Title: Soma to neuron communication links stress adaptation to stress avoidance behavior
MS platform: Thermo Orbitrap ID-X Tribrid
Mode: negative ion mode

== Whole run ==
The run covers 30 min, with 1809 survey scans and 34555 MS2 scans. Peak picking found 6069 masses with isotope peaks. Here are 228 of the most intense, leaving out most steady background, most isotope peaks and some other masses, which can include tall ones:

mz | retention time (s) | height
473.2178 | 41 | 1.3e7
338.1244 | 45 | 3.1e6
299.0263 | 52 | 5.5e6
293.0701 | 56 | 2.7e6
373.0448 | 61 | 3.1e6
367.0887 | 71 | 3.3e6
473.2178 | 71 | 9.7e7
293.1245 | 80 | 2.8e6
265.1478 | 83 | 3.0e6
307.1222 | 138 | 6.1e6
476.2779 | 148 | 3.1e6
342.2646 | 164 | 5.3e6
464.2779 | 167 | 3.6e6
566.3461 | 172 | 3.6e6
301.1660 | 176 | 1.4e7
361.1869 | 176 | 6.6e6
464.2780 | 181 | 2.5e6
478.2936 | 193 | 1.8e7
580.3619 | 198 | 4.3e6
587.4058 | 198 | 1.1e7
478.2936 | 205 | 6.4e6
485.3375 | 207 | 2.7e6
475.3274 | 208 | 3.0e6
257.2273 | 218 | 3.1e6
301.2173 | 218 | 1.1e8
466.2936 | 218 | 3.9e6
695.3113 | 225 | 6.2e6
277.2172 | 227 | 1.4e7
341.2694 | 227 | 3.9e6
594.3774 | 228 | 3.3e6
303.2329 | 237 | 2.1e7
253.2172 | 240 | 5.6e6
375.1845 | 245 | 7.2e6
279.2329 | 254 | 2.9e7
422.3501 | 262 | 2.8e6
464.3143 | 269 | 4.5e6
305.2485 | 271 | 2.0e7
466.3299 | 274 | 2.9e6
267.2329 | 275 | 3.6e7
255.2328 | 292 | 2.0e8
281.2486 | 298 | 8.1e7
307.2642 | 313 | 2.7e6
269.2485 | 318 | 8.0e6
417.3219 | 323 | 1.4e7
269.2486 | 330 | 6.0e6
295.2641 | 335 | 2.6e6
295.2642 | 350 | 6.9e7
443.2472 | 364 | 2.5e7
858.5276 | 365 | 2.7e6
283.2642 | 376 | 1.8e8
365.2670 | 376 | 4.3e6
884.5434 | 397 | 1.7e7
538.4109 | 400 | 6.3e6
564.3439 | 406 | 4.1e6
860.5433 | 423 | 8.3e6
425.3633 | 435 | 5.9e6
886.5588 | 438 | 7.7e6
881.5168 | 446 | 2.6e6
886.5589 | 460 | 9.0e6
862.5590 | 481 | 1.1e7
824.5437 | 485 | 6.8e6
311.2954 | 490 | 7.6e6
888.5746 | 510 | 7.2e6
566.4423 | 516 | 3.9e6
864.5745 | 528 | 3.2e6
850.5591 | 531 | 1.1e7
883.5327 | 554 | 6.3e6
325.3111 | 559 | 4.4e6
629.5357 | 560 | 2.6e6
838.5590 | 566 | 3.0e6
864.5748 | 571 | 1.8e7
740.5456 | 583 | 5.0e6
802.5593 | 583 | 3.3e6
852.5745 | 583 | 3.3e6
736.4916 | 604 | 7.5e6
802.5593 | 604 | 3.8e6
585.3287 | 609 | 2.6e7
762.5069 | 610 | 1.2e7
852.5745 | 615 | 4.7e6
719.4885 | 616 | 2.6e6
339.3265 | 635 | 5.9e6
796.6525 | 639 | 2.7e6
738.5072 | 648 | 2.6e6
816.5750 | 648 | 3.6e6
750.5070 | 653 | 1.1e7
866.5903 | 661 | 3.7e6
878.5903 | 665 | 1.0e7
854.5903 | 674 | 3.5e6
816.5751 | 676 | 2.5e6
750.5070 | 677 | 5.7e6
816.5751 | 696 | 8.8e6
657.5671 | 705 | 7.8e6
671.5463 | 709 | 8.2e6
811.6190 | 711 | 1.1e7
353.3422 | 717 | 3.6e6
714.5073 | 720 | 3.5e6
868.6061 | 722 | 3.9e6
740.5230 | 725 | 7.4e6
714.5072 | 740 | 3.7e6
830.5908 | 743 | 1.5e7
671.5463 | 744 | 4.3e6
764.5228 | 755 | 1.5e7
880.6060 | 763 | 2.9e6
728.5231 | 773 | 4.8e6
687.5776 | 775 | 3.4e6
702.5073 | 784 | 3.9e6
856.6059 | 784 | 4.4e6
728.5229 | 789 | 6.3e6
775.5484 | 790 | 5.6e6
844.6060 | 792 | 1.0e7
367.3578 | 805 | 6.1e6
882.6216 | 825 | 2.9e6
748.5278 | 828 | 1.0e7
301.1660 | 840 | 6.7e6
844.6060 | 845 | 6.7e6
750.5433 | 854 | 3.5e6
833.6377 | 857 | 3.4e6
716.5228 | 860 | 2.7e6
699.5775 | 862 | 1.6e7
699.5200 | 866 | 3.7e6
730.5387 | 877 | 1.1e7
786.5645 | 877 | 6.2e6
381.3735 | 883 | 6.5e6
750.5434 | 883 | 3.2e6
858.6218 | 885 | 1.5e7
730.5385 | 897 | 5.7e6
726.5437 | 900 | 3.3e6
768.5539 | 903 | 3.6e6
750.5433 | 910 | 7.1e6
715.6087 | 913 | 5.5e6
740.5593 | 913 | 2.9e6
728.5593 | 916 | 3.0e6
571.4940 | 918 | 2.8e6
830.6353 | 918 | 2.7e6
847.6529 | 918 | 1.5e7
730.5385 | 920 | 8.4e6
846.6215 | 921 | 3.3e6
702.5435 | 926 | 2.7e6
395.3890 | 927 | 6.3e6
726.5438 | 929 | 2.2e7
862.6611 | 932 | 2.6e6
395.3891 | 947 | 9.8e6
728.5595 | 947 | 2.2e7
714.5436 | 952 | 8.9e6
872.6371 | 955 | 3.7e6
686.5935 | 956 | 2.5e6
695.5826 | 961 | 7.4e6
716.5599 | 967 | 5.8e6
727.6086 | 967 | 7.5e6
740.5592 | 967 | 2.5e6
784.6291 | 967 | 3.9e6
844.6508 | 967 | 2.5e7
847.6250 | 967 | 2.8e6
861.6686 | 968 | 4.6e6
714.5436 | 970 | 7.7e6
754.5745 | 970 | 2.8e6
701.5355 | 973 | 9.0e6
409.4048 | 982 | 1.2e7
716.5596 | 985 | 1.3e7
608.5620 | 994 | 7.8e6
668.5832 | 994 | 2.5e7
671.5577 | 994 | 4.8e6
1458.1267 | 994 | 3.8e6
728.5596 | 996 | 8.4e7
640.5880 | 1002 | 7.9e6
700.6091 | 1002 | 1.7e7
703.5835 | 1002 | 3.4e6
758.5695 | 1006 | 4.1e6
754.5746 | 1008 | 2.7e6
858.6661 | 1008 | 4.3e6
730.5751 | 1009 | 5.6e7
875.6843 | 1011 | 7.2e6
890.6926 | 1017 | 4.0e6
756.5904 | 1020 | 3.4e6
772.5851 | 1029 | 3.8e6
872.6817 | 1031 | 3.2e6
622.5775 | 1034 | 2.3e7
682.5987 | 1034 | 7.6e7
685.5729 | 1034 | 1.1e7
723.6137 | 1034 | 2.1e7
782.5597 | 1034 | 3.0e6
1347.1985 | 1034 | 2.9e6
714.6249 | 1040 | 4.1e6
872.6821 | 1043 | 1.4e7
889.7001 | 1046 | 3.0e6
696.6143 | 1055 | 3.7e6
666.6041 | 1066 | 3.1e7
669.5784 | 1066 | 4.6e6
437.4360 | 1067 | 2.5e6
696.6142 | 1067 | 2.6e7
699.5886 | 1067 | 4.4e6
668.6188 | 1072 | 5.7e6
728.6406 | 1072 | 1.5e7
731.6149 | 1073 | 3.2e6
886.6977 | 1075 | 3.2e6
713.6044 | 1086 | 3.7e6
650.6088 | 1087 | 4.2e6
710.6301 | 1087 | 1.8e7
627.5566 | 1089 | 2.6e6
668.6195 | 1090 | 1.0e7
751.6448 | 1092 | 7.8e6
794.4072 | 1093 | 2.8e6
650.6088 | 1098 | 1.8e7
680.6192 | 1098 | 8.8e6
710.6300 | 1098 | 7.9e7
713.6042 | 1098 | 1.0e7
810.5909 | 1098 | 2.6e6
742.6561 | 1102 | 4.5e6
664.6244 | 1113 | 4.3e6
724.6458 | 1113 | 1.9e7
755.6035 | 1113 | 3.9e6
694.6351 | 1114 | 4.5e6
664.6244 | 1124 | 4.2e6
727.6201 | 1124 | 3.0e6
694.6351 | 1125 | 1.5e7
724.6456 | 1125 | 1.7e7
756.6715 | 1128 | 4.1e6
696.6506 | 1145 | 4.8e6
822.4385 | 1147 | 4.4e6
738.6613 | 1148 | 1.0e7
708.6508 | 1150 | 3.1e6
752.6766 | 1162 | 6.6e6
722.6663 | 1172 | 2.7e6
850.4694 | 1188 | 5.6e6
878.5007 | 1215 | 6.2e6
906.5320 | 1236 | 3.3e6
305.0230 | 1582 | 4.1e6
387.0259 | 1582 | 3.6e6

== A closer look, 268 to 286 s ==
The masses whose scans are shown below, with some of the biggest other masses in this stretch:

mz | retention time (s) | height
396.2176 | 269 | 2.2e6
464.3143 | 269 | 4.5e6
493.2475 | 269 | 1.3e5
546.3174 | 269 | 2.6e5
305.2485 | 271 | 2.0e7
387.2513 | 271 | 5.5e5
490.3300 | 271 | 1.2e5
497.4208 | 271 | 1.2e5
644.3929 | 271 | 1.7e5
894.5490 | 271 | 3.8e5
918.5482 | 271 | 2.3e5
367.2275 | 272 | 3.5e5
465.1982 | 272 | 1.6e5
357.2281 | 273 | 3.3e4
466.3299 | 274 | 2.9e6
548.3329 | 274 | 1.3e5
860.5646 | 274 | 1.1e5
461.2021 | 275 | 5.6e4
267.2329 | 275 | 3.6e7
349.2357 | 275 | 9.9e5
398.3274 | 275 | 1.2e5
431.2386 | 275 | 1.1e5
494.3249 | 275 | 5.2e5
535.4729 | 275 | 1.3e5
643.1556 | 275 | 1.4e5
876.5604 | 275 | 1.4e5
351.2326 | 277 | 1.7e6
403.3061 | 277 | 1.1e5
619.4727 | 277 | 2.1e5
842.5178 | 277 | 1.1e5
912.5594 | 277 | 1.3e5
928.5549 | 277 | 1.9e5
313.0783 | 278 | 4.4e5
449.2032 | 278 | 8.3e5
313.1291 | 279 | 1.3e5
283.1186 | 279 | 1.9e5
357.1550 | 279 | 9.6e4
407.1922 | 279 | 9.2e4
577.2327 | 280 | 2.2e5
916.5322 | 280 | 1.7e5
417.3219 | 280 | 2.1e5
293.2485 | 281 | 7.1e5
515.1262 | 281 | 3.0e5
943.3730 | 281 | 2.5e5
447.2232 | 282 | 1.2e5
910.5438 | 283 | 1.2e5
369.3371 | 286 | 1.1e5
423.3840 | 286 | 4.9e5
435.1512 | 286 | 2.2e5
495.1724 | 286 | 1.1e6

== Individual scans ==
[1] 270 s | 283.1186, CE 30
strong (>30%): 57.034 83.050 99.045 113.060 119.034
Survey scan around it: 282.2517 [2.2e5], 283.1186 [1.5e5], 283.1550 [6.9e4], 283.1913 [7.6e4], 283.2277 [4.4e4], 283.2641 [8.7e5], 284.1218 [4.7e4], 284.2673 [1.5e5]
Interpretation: Composition C14H19O6-; not identified further. Confidence 0.91.
Peak assignments:
m/z 119.034 C4H7O4-
m/z 113.060 C6H9O2-
m/z 99.045 C5H7O2-
m/z 83.050 C5H7O-
m/z 57.034 C3H5O-

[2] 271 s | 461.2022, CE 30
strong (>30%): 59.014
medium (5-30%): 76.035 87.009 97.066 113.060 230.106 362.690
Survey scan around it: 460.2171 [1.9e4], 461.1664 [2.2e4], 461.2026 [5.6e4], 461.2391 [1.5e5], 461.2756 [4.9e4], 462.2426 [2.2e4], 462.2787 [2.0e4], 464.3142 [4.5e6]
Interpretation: Composition C21H33O11-; not identified further. Confidence 0.98.
Peak assignments:
m/z 113.060 C6H9O2-
m/z 97.066 C6H9O-
m/z 87.009 C3H3O3-
m/z 59.014 C2H3O2-

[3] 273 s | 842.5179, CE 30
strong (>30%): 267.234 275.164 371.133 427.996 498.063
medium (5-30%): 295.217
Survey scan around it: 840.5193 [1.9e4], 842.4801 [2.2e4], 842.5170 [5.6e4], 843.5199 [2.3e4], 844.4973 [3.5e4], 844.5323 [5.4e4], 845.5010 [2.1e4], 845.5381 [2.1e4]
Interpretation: Tentative composition C44H77NO12P-. This ion alone may not settle the call.

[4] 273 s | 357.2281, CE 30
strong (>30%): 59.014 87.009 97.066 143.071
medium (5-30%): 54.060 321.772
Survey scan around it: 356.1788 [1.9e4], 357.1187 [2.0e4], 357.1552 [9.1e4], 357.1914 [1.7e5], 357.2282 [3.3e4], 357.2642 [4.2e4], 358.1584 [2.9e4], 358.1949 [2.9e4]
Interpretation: Tentative composition C19H33O6-. Confidence 0.64. The spectrum may be mixed.
Peak assignments:
m/z 143.071 C7H11O3-
m/z 97.066 C6H9O-
m/z 87.009 C3H3O3-
m/z 59.014 C2H3O2-

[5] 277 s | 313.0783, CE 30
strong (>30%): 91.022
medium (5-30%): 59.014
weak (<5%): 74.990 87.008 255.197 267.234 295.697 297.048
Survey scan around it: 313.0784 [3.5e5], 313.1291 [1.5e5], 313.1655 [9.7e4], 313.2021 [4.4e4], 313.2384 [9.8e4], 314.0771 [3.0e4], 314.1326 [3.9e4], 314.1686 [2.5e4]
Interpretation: Formula candidates: C11H21O6S2-, score 0.31. The spectrum may be mixed.

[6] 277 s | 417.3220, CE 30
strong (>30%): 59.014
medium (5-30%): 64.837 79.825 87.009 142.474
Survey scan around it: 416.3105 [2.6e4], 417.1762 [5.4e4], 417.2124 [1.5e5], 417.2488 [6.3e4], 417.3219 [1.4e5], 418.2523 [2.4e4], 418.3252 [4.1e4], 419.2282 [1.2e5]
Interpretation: Tentative composition C23H45O6-. This scan alone may not settle the call. Confidence 0.88. The spectrum may be mixed.
Peak assignments:
m/z 87.009 C3H3O3-
m/z 59.014 C2H3O2-

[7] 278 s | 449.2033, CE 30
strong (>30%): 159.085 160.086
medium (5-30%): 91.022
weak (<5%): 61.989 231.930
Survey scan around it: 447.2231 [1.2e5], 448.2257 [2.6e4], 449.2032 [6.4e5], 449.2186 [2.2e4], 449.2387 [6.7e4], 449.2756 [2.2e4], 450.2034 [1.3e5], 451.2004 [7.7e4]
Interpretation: Tentative composition C20H33O11-. This ion alone may not settle the call. Some main peaks are unassigned, so the spectrum may be mixed.

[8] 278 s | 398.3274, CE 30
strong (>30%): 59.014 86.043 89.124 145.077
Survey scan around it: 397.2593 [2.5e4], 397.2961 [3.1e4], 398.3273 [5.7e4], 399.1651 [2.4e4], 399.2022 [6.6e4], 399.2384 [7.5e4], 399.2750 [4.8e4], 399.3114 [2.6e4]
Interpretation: Tentative composition C23H44NO4-. This scan alone may not settle the call. Confidence 0.90.
Peak assignments:
m/z 59.014 C2H3O2-

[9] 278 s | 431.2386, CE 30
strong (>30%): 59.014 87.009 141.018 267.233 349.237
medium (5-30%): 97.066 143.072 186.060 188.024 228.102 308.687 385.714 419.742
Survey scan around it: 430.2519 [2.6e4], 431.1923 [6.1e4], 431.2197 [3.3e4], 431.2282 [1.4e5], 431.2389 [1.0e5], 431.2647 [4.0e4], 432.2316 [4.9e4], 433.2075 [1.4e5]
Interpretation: Not annotated. The spectrum may be mixed.

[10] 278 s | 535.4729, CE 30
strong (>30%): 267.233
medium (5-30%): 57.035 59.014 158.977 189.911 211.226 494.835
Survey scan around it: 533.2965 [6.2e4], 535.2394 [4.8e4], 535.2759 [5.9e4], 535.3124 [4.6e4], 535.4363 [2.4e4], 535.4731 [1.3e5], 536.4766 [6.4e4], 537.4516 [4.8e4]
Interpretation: Tentative composition C34H63O4-. Confidence 0.65. The spectrum may be mixed.
Peak assignments:
m/z 267.233 C17H31O2-
m/z 59.014 C2H3O2-
m/z 57.035 C3H5O-

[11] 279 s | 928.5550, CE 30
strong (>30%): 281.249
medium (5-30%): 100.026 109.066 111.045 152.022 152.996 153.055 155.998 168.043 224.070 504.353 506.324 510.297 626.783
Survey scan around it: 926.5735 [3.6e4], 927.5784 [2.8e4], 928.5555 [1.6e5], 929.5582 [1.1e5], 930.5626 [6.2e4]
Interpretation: Not annotated.

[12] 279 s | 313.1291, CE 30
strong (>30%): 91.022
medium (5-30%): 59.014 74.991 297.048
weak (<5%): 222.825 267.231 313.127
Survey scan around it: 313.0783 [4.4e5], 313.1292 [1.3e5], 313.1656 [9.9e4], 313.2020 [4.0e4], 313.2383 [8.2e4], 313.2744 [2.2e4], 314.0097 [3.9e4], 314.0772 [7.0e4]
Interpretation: Composition C15H21O7-; not identified further. This ion alone may not settle the call. Some main peaks are unassigned, so the spectrum may be mixed. The spectrum may be mixed.

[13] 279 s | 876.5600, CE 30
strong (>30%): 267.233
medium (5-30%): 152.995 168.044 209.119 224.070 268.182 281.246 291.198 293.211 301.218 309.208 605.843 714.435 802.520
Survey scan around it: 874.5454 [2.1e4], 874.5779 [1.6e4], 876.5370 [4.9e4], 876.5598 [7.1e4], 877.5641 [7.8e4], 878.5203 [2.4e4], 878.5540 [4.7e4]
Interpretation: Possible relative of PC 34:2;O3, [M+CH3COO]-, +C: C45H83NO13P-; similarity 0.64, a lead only.

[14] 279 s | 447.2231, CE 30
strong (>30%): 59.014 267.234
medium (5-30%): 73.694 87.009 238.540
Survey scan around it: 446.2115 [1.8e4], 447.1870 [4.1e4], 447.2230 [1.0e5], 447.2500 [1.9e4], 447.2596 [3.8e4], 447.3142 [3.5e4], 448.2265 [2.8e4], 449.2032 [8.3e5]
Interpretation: Composition C21H35O10-; not identified further. This scan alone may not settle the call. Confidence 0.98. The spectrum may be mixed.
Peak assignments:
m/z 267.234 C17H31O2-
m/z 87.009 C3H3O3-
m/z 59.014 C2H3O2-

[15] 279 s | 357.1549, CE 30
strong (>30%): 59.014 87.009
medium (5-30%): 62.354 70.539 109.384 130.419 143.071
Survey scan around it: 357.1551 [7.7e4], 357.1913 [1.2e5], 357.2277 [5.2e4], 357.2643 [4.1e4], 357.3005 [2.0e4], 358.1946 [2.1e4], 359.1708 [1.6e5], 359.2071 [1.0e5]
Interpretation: Composition C17H25O8-; not identified further. Confidence 0.96. The spectrum may be mixed.
Peak assignments:
m/z 143.071 C7H11O3-
m/z 87.009 C3H3O3-
m/z 59.014 C2H3O2-

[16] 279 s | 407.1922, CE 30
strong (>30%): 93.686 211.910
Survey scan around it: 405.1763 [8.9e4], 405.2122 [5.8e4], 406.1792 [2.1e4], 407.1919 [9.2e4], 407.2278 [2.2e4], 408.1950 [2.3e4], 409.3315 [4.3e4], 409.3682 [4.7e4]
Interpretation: Tentative composition C18H31O10-. This scan alone may not settle the call. Some main peaks are unassigned, so the spectrum may be mixed.

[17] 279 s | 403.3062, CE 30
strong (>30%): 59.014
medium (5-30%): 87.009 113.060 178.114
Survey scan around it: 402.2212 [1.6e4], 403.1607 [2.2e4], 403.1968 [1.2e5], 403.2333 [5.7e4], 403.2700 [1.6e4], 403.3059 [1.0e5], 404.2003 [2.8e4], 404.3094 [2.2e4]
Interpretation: Composition C22H43O6-; not identified further. This scan alone may not settle the call. Confidence 0.96. The spectrum may be mixed.
Peak assignments:
m/z 113.060 C6H9O2-
m/z 87.009 C3H3O3-
m/z 59.014 C2H3O2-

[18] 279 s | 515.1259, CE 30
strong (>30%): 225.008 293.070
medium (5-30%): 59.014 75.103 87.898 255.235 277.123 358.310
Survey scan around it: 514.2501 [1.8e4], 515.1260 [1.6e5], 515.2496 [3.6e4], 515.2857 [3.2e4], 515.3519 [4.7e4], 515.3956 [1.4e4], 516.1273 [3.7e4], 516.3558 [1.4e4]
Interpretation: Formula candidates: C19H31O12S2-, score 0.13.

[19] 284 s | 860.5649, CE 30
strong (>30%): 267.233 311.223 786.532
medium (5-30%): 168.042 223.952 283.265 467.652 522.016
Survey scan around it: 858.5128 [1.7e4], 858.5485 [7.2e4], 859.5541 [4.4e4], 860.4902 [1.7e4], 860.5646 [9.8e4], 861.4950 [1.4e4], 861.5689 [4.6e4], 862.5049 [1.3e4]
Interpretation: Tentative composition C45H83NO12P-.
Peak assignments:
m/z 311.223 C18H31O4-
m/z 283.265 C18H35O2-
m/z 267.233 C17H31O2-
m/z 168.042 C4H11NO4P-

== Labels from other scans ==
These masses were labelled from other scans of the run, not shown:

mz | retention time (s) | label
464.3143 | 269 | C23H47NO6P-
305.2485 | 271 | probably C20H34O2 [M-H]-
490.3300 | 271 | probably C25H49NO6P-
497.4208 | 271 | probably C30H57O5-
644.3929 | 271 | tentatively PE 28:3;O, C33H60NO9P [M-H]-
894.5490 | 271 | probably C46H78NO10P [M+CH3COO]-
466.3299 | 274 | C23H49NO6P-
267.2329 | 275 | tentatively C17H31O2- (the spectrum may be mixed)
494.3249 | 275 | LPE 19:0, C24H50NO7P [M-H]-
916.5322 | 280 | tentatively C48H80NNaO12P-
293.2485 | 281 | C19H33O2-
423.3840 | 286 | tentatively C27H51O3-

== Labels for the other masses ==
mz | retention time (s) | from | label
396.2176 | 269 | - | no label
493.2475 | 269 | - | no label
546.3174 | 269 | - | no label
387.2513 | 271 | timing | probably [M-H+CH3COONa]- of the molecule that gives 305.2485 (C20H34O2)
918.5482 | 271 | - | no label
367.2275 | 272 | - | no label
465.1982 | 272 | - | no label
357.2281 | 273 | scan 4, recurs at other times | tentatively C19H33O6- (the spectrum may be mixed) (perhaps background, or a peak's tail)
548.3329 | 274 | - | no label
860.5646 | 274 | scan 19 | tentatively C45H83NO12P-
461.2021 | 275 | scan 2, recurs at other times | C21H33O11- (perhaps background, or a peak's tail)
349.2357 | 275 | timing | probably [M-H+CH3COONa]- of the molecule that gives 267.2329 (tentatively C17H32O2)
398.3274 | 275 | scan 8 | tentatively C23H44NO4-
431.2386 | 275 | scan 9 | no label
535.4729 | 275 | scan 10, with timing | probably [2M-H]- of the molecule that gives 267.2329 (tentatively C17H32O2)
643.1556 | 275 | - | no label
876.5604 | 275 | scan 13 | no label
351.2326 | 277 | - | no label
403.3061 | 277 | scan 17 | probably C22H43O6- (the spectrum may be mixed)
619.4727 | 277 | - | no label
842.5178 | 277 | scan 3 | tentatively C44H77NO12P-
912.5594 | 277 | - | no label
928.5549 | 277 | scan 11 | no label
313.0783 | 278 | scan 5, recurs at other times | no label (perhaps background, or a peak's tail)
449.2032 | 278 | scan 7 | tentatively C20H33O11- (the spectrum may be mixed)
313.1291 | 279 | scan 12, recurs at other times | probably C15H21O7- (the spectrum may be mixed) (perhaps background, or a peak's tail)
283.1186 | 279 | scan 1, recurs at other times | C14H19O6- (perhaps background, or a peak's tail)
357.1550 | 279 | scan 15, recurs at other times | C17H25O8- (the spectrum may be mixed) (perhaps background, or a peak's tail)
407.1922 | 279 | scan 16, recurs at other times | tentatively C18H31O10- (the spectrum may be mixed) (perhaps background, or a peak's tail)
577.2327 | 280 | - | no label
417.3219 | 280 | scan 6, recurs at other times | tentatively C23H45O6- (the spectrum may be mixed) (perhaps background, or a peak's tail)
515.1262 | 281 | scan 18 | no label
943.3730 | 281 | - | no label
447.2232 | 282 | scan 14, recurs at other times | probably C21H35O10- (the spectrum may be mixed) (perhaps background, or a peak's tail)
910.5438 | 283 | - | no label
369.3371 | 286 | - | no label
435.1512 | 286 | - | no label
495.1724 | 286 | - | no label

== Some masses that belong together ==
- At 271 s, 2 masses probably come from one molecule, C20H34O2: 305.2485 [M-H]- and 387.2513 [M-H+CH3COONa]-.
- At 275 s, 3 masses probably come from one molecule, C17H32O2: 267.2329 [M-H]-, 349.2357 [M-H+CH3COONa]- and 535.4729 [2M-H]-.